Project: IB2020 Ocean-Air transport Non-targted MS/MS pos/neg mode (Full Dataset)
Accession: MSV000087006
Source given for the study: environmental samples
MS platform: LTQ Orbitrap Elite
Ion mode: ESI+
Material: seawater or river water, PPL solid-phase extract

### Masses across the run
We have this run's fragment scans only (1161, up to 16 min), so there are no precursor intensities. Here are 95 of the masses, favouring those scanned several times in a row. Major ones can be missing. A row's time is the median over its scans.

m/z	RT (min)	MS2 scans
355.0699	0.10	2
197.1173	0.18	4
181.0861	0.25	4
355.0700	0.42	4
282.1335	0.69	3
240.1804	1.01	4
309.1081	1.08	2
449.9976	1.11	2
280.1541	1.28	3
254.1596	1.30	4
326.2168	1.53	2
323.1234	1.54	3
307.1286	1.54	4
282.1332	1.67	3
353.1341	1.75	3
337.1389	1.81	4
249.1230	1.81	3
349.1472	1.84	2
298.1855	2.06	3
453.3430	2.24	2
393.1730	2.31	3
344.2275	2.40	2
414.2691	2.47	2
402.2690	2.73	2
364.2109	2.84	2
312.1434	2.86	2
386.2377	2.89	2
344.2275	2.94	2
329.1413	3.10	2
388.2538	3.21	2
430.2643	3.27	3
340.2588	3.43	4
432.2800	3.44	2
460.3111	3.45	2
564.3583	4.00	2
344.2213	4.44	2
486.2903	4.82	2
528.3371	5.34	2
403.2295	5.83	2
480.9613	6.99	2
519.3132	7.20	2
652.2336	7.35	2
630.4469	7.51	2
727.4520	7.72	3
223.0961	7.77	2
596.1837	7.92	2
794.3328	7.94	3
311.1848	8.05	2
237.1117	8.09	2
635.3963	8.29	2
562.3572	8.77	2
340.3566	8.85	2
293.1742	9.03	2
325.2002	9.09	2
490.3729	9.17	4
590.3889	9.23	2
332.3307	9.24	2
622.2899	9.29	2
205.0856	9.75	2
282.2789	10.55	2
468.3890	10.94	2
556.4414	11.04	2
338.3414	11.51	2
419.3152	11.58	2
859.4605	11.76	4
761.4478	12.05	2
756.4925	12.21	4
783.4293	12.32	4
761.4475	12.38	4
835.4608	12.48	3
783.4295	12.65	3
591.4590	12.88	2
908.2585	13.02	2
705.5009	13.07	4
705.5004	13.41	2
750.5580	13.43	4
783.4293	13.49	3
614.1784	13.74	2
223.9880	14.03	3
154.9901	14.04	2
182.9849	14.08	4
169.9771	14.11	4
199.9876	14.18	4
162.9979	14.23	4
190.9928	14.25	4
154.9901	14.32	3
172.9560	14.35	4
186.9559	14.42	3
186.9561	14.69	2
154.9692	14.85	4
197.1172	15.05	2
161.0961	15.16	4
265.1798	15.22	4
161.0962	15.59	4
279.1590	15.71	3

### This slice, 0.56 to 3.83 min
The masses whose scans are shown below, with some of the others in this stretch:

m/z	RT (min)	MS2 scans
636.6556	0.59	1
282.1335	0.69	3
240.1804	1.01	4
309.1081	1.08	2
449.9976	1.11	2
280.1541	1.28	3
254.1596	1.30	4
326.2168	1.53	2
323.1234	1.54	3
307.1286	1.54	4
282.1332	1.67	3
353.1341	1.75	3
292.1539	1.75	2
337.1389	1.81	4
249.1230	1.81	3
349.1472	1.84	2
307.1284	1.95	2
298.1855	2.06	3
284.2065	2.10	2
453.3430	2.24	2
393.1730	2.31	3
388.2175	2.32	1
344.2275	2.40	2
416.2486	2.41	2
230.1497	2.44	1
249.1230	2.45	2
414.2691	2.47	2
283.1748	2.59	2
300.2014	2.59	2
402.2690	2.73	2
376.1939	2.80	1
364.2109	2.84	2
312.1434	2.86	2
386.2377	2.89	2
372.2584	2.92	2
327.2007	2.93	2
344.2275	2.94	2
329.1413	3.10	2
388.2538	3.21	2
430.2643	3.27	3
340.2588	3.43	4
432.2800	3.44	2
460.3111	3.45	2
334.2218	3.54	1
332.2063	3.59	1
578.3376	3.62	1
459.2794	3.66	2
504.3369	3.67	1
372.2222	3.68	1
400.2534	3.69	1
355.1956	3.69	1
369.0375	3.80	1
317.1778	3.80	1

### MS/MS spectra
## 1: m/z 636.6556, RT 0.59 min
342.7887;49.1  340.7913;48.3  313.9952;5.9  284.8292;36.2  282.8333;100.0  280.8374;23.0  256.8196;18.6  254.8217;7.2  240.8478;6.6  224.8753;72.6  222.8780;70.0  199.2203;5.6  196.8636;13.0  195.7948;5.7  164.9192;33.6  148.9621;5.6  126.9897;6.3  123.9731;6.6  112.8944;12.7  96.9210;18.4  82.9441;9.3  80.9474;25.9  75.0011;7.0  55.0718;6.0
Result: Likely inorganic or metal-containing ion. Confidence 0.65.

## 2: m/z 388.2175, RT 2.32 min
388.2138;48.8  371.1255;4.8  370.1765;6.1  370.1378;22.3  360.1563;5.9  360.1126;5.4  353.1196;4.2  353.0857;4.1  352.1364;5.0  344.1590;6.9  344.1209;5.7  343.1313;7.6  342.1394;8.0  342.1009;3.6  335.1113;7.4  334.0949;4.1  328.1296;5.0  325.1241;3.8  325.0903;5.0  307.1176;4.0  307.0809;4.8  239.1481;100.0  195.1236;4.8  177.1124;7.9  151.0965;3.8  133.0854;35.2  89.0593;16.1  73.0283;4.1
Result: Ion formula probably C15H34NO10+. Another ion of the same compound would help confirm this. Confidence 0.76.
Peak assignments: m/z 73.0283 C3H5O2+; m/z 89.0593 C4H9O2+; m/z 133.0854 C6H13O3+; m/z 239.1481 C10H23O6+; m/z 388.2138 precursor

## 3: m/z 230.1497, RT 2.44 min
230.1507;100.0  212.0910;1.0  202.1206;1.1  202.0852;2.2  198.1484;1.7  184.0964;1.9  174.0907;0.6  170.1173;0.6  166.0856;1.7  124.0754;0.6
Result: By mass alone: 170.1173 C9H16NO2+, 124.0754 C7H10NO+.

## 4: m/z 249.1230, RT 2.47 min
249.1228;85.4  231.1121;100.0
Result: Ion formula C13H17N2O3+; adduct and structure open. This scan alone may not settle the call. Confidence 0.94.
Peak assignments: m/z 231.1121 C13H15N2O2+; m/z 249.1228 precursor

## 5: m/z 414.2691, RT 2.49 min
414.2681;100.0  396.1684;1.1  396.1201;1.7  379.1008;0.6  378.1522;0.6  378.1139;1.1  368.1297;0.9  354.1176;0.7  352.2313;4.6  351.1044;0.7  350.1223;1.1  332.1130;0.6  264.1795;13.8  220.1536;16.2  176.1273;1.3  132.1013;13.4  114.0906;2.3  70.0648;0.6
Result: C18H40NO9+; most likely C18H39NO9 as [M+H]+. No structure assigned. This scan alone may not settle the call. Confidence 0.77.
Candidates for C18H39NO9 [M+H]+, with the chance of each: OCCOCCOCCNCCOCCOCCOCCOCCOCCO 0.14; OCCOCCOCCN(CCOCCOCCO)CCOCCOCCO 0.08; other 0.78
Peak assignments: m/z 114.0906 C6H12NO+; m/z 132.1013 C6H14NO2+; m/z 176.1273 C8H18NO3+; m/z 220.1536 C10H22NO4+; m/z 264.1795 C12H26NO5+; m/z 352.2313 C16H34NO7+; m/z 414.2681 precursor

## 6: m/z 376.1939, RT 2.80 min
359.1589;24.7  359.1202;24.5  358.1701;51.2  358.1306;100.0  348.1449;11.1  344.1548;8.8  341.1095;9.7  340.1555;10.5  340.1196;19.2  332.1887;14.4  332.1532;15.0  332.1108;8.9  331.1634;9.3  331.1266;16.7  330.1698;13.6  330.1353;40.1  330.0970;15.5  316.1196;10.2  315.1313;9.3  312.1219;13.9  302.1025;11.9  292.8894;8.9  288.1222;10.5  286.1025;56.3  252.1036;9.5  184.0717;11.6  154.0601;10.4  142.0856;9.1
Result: Ion formula probably C15H31NNaO8+. Another ion of the same compound would help confirm this.

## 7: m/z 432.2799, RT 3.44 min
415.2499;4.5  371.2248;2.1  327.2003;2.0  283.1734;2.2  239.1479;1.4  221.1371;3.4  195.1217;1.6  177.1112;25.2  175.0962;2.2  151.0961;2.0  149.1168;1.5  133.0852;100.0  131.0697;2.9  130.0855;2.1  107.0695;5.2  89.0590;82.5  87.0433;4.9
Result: Likely Nonaethylene glycol, OCCOCCOCCOCCOCCOCCOCCOCCOCCO (C18H38O10, [M+NH4]+). Confidence 0.88. Likely class: Organooxygen compounds.
Candidates for C18H38O10 [M+NH4]+, with the chance of each: Nonaethylene glycol, OCCOCCOCCOCCOCCOCCOCCOCCOCCO 0.88; other 0.12
Peak assignments: m/z 87.0433 C4H7O2+; m/z 89.0590 C4H9O2+ (piece *CCOCCO); m/z 107.0695 C4H11O3+ (piece *OCCOCCO); m/z 133.0852 C6H13O3+ (piece *CCOCCOCCO); m/z 177.1112 C8H17O4+ (piece *CCOCCOCCOCCO)

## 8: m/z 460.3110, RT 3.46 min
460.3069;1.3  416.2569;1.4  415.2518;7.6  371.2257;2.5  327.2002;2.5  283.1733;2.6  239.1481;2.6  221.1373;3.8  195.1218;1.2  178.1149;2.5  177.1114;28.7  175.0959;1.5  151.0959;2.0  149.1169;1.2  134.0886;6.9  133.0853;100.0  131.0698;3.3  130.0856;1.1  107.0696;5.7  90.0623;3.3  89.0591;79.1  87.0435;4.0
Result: Tentatively PEG-10EO, CCOCCOCCOCCOCCOCCOCCOCCOCCOCCO (C20H42O10, [M+NH4]+). Confidence 0.55.
Candidates for C20H42O10 [M+NH4]+, with the chance of each: PEG-10EO, CCOCCOCCOCCOCCOCCOCCOCCOCCOCCO 0.55; other 0.45
Peak assignments: m/z 87.0435 C4H7O2+; m/z 89.0591 C4H9O2+; m/z 107.0696 C4H11O3+; m/z 133.0853 C6H13O3+; m/z 177.1114 C8H17O4+; m/z 415.2518 C18H39O10+; m/z 460.3069 precursor

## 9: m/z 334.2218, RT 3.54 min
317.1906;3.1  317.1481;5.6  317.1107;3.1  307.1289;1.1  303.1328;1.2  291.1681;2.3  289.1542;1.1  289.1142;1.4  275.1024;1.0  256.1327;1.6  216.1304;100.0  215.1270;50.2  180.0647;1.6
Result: Ion formula probably C16H32NO6+. This scan alone may not settle the call. Some main peaks are unassigned, so the spectrum may be mixed.

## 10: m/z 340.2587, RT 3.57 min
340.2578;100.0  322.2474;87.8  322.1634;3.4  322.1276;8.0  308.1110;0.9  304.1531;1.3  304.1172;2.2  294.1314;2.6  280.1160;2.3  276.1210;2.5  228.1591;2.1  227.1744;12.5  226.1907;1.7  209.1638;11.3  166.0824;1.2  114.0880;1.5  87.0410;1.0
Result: Likely O=C1CCCCCNC(=O)CCCCCNC(=O)CCCCCN1 (C18H33N3O3, [M+H]+). Confidence 0.73.
Candidates for C18H33N3O3 [M+H]+, with the chance of each: O=C1CCCCCNC(=O)CCCCCNC(=O)CCCCCN1 0.73; other 0.27
Peak assignments: m/z 209.1638 C12H21N2O+; m/z 227.1744 C12H23N2O2+; m/z 322.2474 C18H32N3O2+; m/z 340.2578 precursor

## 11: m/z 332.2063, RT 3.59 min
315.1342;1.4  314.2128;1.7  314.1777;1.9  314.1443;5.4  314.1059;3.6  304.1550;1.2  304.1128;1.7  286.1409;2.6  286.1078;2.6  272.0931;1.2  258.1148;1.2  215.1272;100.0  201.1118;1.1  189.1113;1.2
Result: C16H30NO6+; most likely C16H26O6 as [M+NH4]+. No structure assigned. This scan alone may not settle the call. Confidence 0.74.
Peak assignments: m/z 215.1272 C11H19O4+

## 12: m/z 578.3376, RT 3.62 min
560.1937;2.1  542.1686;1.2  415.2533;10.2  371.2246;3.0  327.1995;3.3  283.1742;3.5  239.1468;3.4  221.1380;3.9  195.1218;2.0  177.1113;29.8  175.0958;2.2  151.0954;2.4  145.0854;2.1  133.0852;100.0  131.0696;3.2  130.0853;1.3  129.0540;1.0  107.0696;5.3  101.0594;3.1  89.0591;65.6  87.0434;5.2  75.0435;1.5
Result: Ion formula probably C24H52NO14+. Confidence 0.85. Likely class: Organooxygen compounds.
Peak assignments: m/z 87.0434 C4H7O2+; m/z 89.0591 C4H9O2+; m/z 107.0696 C4H11O3+; m/z 133.0852 C6H13O3+; m/z 177.1113 C8H17O4+; m/z 415.2533 C21H37NO7+•

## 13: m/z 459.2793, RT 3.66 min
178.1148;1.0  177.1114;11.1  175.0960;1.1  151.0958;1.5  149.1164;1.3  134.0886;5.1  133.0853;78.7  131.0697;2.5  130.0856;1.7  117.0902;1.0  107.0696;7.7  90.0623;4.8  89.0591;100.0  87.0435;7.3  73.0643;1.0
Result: Likely decaethylene glycol, OCCOCCOCCOCCOCCOCCOCCOCCOCCOCCO (C20H42O11, [M+H]+). Confidence 0.71.
Candidates for C20H42O11 [M+H]+, with the chance of each: decaethylene glycol, OCCOCCOCCOCCOCCOCCOCCOCCOCCOCCO 0.71; other 0.29
Peak assignments: m/z 87.0435 C4H7O2+; m/z 89.0591 C4H9O2+ (piece *CCOCCO); m/z 107.0696 C4H11O3+ (piece *OCCOCCO); m/z 133.0853 C6H13O3+ (piece *CCOCCOCCO); m/z 177.1114 C8H17O4+ (piece *CCOCCOCCOCCO)

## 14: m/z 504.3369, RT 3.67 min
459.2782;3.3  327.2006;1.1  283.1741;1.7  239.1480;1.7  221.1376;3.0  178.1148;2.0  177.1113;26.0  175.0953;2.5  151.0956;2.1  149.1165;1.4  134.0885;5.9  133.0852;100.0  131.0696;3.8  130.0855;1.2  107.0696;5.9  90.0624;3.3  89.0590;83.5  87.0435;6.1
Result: Tentatively CCOCCOCCOCCOCCOCCOCCOCCOCCOCCOCCO (C22H46O11, [M+NH4]+). Confidence 0.64.
Candidates for C22H46O11 [M+NH4]+, with the chance of each: CCOCCOCCOCCOCCOCCOCCOCCOCCOCCOCCO 0.64; OCCOCCOCCOCCOCCCCOCCOCCOCCOCCOCCO 0.03; other 0.33
Peak assignments: m/z 87.0435 C4H7O2+; m/z 89.0590 C4H9O2+; m/z 107.0696 C4H11O3+; m/z 133.0852 C6H13O3+; m/z 177.1113 C8H17O4+

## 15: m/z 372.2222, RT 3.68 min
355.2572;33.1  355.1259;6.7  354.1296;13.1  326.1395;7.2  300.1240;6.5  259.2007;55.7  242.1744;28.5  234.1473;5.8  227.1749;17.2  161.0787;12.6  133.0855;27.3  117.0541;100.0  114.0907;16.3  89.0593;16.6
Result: By mass alone: 133.0855 C6H13O3+, 117.0541 C5H9O3+, 114.0907 C6H12NO+, 89.0593 C4H9O2+. Possible markers: 133.0855 (polyethylene glycol unit), 89.0593 (polyethylene glycol unit).

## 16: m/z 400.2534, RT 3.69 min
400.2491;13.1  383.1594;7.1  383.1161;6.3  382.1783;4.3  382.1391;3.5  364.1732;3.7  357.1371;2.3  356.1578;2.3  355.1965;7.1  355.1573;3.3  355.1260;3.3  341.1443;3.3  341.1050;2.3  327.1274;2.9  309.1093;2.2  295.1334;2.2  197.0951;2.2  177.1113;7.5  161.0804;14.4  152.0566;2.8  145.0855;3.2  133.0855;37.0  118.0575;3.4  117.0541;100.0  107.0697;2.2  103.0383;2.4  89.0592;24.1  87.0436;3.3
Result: C17H38NO9+; most likely C17H34O9 as [M+NH4]+. No structure assigned. Confidence 0.84.
Candidates for C17H34O9 [M+NH4]+, with the chance of each: CCOCCOCCOCCOCCOCCOCCOCC(=O)OC 0.50; CCOC(=O)CCOCCOCCOCCOCCOCCOCCO 0.14; other 0.36
Peak assignments: m/z 89.0592 C4H9O2+; m/z 117.0541 C5H9O3+; m/z 133.0855 C6H13O3+; m/z 161.0804 C7H13O4+; m/z 177.1113 C8H17O4+; m/z 400.2491 precursor

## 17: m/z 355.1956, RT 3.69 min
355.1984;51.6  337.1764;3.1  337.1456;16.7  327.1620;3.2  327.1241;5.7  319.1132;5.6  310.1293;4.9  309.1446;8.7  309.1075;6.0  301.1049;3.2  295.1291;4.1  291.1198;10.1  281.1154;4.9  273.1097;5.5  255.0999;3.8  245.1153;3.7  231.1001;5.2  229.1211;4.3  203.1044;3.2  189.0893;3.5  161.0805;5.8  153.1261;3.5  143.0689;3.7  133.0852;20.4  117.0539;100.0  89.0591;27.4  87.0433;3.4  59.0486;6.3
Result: By mass alone: 133.0852 C6H13O3+, 117.0539 C5H9O3+, 89.0591 C4H9O2+, 59.0486 C3H7O+. Possible markers: 133.0852 (polyethylene glycol unit), 89.0591 (polyethylene glycol unit). Formula candidates: C15H31O9+, score 0.48.

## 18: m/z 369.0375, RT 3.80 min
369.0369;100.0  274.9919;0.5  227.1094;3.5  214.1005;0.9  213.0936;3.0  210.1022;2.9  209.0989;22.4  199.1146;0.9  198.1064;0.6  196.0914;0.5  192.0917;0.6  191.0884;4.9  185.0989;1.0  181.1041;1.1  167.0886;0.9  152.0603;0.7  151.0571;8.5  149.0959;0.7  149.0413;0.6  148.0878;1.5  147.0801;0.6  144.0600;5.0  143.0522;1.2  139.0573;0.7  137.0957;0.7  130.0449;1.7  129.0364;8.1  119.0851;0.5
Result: Formula candidates: C16H18O4PS2+, score 0.80; C17H18ClO3S2+, score 0.14. Top candidate: [M+H]+ of C16H17O4PS2. Under C16H18O4PS2+: fragment formulas: 191.0884 C12H15S+, 167.0886 C10H15S+, 151.0571 C9H11S+, 143.0522 C7H11OS+, 129.0364 C6H9OS+.

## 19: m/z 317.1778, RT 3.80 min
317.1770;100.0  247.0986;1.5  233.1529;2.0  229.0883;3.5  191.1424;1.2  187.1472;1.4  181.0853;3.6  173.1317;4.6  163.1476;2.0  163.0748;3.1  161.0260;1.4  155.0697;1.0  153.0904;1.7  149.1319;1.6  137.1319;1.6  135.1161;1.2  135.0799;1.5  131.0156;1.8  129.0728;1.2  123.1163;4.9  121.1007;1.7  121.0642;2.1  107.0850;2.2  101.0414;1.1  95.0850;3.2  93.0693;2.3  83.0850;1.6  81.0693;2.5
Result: Ion formula probably C16H29O4S+. Another ion of the same compound would help confirm this. Confidence 0.65.
Peak assignments: m/z 81.0693 C6H9+; m/z 83.0850 C6H11+; m/z 93.0693 C7H9+; m/z 95.0850 C7H11+; m/z 101.0414 C5H9S+; m/z 107.0850 C8H11+; m/z 121.0642 C8H9O+; m/z 121.1007 C9H13+; m/z 123.1163 C9H15+; m/z 129.0728 C7H13S+; m/z 131.0156 C5H7O2S+; m/z 135.0799 C9H11O+; m/z 135.1161 C10H15+; m/z 137.1319 C10H17+; m/z 149.1319 C11H17+; m/z 153.0904 C9H13O2+; m/z 155.0697 C8H11O3+; m/z 161.0260 C6H9O3S+; m/z 163.0748 C10H11O2+; m/z 163.1476 C12H19+; m/z 173.1317 C13H17+; m/z 181.0853 C10H13O3+; m/z 187.1472 C14H19+; m/z 191.1424 C13H19O+; m/z 229.0883 C11H17O3S+; m/z 233.1529 C15H21O2+; m/z 247.0986 C11H19O4S+; m/z 317.1770 precursor

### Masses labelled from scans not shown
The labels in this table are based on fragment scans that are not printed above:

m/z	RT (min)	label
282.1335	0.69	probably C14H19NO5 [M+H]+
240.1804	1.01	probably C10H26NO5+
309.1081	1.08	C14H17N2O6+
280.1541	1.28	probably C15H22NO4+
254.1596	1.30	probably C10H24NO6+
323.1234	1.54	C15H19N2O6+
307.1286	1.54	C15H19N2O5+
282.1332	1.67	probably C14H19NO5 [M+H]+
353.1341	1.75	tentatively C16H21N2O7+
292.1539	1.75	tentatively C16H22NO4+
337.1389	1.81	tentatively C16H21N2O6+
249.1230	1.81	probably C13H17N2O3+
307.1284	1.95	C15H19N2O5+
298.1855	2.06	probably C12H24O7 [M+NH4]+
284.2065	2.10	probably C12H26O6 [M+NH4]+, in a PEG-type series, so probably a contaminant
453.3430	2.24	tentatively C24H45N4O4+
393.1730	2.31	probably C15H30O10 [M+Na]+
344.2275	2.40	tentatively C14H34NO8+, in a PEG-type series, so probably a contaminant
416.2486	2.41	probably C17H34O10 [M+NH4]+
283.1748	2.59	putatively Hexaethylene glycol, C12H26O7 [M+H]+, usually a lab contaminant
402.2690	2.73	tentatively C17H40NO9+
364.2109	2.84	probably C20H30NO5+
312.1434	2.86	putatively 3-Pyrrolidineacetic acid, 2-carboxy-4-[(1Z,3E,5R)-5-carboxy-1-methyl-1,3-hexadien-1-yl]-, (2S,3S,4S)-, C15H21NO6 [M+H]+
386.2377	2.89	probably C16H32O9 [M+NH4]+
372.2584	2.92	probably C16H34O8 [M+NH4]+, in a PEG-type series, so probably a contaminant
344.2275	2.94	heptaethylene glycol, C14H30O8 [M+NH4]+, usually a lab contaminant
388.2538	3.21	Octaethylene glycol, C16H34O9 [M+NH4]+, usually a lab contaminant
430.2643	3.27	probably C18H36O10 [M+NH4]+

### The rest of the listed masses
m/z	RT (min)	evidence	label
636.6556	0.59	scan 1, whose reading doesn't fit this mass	not assigned
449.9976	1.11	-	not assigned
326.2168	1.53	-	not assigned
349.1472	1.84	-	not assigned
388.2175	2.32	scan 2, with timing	probably [M+NH4]+ of the molecule that gives 393.1730 (C15H30O10)
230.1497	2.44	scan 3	not assigned
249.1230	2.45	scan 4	probably C13H17N2O3+
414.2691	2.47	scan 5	probably C18H39NO9 [M+H]+
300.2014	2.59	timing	probably [M+NH4]+ of the molecule that gives 283.1748 (putatively Hexaethylene glycol), usually a lab contaminant
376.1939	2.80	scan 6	tentatively C15H31NNaO8+
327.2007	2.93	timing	probably [M+H]+ of the molecule that gives 344.2275 (heptaethylene glycol), usually a lab contaminant
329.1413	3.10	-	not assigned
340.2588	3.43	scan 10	likely O=C1CCCCCNC(=O)CCCCCNC(=O)CCCCCN1, C18H33N3O3 [M+H]+, usually a lab contaminant
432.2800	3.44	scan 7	likely Nonaethylene glycol, C18H38O10 [M+NH4]+, usually a lab contaminant
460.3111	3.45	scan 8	tentatively PEG-10EO, C20H42O10 [M+NH4]+, usually a lab contaminant
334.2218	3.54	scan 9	tentatively C16H32NO6+ (the spectrum may be mixed)
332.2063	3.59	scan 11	probably C16H26O6 [M+NH4]+
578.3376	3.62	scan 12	tentatively C24H52NO14+
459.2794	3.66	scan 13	likely decaethylene glycol, C20H42O11 [M+H]+, usually a lab contaminant
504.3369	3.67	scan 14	tentatively CCOCCOCCOCCOCCOCCOCCOCCOCCOCCOCCO, C22H46O11 [M+NH4]+, usually a lab contaminant
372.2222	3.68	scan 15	not assigned
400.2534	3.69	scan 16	probably C17H34O9 [M+NH4]+
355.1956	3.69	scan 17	not assigned
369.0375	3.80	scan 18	not assigned
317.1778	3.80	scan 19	tentatively C16H29O4S+

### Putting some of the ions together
- At 2.31 min, 2 masses probably come from one molecule, C15H30O10: 393.1730 [M+Na]+ and 388.2175 [M+NH4]+.
- At 2.59 min, 2 masses probably come from one molecule, putatively Hexaethylene glycol (C12H26O7), usually a lab contaminant: 283.1748 [M+H]+ and 300.2014 [M+NH4]+.
- At 2.94 min, 2 masses probably come from one molecule, heptaethylene glycol (C14H30O8), usually a lab contaminant: 344.2275 [M+NH4]+ and 327.2007 [M+H]+.